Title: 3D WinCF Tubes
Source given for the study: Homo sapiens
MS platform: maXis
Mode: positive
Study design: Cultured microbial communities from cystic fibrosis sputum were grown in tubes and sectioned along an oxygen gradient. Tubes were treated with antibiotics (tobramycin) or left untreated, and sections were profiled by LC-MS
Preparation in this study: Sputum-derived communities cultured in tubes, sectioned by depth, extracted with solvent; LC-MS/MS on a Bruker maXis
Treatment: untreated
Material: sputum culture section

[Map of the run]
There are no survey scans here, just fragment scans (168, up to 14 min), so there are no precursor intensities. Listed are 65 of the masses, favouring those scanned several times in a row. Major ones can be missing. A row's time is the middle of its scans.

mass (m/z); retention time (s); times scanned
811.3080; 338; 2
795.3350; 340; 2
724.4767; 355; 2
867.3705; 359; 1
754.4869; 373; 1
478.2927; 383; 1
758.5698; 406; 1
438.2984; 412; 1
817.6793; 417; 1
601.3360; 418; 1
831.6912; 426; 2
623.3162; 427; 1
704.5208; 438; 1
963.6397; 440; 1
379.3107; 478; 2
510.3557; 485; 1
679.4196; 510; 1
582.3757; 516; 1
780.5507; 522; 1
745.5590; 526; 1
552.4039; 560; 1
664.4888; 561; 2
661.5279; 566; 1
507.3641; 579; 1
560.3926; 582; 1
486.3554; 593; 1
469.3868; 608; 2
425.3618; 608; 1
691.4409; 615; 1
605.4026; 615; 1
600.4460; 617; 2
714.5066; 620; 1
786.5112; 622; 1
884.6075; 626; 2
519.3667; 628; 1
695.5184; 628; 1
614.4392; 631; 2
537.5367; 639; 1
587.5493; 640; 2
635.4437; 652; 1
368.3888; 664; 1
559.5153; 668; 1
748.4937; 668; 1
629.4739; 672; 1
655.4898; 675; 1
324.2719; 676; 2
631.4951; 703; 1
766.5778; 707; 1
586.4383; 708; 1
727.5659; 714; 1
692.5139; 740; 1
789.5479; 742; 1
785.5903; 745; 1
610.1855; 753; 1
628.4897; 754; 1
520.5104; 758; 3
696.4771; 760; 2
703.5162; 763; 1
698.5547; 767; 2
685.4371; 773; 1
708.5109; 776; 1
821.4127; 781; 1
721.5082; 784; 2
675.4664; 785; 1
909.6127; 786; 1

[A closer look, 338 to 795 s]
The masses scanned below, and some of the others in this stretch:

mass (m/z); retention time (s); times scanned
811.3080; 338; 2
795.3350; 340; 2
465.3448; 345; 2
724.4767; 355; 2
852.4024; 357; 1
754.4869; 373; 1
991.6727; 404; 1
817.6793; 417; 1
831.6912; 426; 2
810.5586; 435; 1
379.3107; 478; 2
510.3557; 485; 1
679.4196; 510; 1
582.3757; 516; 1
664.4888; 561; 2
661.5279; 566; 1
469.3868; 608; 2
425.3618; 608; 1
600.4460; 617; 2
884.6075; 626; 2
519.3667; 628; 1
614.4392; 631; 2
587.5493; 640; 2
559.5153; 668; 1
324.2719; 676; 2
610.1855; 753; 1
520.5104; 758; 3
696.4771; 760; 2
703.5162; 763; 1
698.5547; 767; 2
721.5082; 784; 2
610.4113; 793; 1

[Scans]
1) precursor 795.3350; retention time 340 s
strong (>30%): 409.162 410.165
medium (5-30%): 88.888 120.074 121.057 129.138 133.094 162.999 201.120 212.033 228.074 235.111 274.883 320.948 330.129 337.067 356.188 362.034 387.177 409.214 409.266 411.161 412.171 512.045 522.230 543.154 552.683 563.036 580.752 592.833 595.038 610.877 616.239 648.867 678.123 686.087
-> Ion formula probably C44H52NaO12+. This ion alone may not settle the call. (p = 0.67).
Peak assignments:
162.999 C6H4NaO4+
235.111 C17H15O+

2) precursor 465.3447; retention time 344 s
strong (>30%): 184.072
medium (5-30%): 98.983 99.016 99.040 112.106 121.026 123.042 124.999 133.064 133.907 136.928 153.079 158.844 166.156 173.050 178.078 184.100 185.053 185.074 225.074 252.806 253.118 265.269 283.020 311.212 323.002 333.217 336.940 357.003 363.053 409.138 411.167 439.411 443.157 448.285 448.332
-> Ion formula probably C23H50N2O5P+. (p = 0.57).
Peak assignments:
98.983 H4O4P+
133.064 C9H9O+
333.217 C17H34O4P+

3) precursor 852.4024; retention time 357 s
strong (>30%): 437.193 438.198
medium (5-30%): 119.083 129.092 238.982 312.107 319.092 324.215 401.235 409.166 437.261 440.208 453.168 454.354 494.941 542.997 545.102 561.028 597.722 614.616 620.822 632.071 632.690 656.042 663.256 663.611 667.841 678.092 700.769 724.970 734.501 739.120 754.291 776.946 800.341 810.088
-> Ion formula probably C48H60NaO12+. What was isolated is the M+1 isotope of that ion. (p = 0.62)

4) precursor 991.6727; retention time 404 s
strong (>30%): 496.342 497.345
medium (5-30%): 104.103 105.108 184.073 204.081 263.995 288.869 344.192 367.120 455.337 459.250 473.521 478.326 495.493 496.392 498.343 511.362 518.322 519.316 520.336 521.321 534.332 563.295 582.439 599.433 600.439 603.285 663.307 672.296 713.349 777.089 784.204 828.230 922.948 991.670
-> The ion is C48H101N2O14P2+. A better scan would help confirm this. (p = 0.95).
Peak assignments:
204.081 C15H10N+
495.493 C36H63+
582.439 C30H66NO5P2+
991.670 precursor

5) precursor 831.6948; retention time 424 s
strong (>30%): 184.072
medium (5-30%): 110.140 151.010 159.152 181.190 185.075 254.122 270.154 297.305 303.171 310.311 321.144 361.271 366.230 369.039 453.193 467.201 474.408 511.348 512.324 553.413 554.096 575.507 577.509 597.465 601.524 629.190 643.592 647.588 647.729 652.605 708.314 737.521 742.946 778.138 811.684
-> Tentatively the lipid SM 42:0;O4 (C47H97N2O8P, [M+H-H2O]+). (p = 0.57).
Peak assignments:
310.311 C20H40NO+
474.408 C27H57NO3P+
511.348 C24H52N2O7P+

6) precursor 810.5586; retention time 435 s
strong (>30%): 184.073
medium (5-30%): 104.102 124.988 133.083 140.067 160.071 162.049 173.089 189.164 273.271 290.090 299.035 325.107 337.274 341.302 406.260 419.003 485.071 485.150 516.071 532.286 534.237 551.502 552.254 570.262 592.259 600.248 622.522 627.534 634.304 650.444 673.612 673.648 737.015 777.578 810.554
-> Ion formula probably C45H81NO9P+. A better scan would help confirm this. (p = 0.79).
Peak assignments:
189.164 C14H21+
325.107 C19H17O5+
337.274 C21H37O3+
341.302 C21H41O3+
406.260 C23H36NO5+
551.502 C35H67O4+
627.534 C41H71O4+
673.612 C44H81O4+
810.554 precursor

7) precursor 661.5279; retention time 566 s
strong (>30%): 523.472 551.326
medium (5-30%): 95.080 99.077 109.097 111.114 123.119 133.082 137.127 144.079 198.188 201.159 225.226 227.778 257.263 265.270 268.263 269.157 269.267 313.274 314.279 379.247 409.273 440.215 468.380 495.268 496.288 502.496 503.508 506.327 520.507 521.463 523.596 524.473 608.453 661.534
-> Ion formula probably C36H74N2O6P+.

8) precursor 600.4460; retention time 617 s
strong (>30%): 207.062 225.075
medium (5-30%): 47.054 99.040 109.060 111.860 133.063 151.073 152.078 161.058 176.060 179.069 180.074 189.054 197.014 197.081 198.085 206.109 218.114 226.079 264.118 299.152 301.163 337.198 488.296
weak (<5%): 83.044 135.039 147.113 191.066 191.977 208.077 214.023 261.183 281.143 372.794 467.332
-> Likely formula C33H58O8 ([M+NH4]+, ion C33H62NO8+). (p = 0.77).
Peak assignments:
161.058 C10H9O2+
179.069 C10H11O3+
189.054 C11H9O3+
191.977 C4H2NO8+
197.081 C10H13O4+
225.075 C11H13O5+
261.183 C17H25O2+
301.163 C15H25O6+
467.332 C27H47O6+

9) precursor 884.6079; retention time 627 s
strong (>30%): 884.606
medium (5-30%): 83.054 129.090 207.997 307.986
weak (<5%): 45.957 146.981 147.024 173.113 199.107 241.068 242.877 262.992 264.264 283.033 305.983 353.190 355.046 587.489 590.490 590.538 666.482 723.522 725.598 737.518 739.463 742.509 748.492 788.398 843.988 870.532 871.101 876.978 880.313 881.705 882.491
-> Likely the lipid Hex2Cer 34:1;O2 (C46H87NO13, [M+Na]+). This ion alone may not settle the call. (p = 0.81).
Peak assignments:
129.090 C7H13O2+
264.264 C16H35NNa+
587.489 C34H67O7+
666.482 C34H68NO11+
723.522 C38H75O12+
725.598 C45H82NaO5+
737.518 C40H74NaO10+
739.463 C38H68NaO12+
884.606 precursor

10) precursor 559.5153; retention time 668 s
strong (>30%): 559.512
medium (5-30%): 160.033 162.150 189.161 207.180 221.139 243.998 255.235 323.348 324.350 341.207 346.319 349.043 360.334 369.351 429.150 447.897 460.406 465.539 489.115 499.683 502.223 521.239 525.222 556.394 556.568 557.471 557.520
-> Ion formula probably C34H68N2NaO2+. This ion alone may not settle the call.

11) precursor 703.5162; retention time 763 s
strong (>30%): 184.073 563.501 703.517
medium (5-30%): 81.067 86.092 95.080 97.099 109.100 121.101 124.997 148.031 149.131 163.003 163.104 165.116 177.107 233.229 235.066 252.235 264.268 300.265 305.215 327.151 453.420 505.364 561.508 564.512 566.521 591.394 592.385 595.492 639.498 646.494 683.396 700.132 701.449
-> Mass differences fit CH2O2 + H2O to 639.498. Small ions: 121.101 C9H13+. No formula scored well. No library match.

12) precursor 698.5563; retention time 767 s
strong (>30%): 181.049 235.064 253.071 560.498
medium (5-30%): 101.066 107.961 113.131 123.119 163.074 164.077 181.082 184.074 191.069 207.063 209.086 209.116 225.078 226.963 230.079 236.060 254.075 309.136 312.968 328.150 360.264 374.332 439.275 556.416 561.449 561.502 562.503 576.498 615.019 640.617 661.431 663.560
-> Ion formula probably C40H76NO8+.
Peak assignments:
113.131 C8H17+
163.074 C10H11O2+
181.049 C9H9O4+
191.069 C11H11O3+
207.063 C11H11O4+
209.116 C12H17O3+
230.079 C13H12NO3+
253.071 C12H13O6+
556.416 C31H58NO7+
562.503 C32H68NO6+
576.498 C36H66NO4+

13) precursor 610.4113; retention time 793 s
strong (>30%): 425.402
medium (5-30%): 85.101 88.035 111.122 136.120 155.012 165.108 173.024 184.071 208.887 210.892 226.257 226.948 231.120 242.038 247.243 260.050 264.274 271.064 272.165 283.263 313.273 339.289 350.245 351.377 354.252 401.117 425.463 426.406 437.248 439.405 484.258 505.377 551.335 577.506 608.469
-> Ion formula probably C30H61NO9P+. A better scan would help confirm this.

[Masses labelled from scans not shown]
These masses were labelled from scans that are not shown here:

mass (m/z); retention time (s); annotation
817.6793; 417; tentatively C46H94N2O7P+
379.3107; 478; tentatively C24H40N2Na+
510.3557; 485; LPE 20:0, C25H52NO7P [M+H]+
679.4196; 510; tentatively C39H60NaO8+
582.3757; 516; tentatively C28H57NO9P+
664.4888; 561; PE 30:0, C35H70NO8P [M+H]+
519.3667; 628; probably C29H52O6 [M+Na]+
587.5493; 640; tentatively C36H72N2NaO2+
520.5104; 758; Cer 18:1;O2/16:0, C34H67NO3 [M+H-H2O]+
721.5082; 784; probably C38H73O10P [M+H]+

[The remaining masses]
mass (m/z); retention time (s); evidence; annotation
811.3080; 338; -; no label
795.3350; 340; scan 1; tentatively C44H52NaO12+
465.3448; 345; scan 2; tentatively C23H50N2O5P+
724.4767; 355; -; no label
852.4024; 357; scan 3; perhaps an isotope peak of C48H60NaO12+
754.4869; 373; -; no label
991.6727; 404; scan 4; probably C48H101N2O14P2+
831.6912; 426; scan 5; tentatively SM 42:0;O4, C47H97N2O8P [M+H-H2O]+
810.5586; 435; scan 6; tentatively C45H81NO9P+
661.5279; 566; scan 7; tentatively C36H74N2O6P+
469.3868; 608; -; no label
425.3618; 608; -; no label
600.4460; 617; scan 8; probably C33H58O8 [M+NH4]+
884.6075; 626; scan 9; likely Hex2Cer 34:1;O2, C46H87NO13 [M+Na]+
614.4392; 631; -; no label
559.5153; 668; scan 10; tentatively C34H68N2NaO2+
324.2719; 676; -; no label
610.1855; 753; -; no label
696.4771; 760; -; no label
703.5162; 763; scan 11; no label
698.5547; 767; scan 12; tentatively C40H76NO8+
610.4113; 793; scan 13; tentatively C30H61NO9P+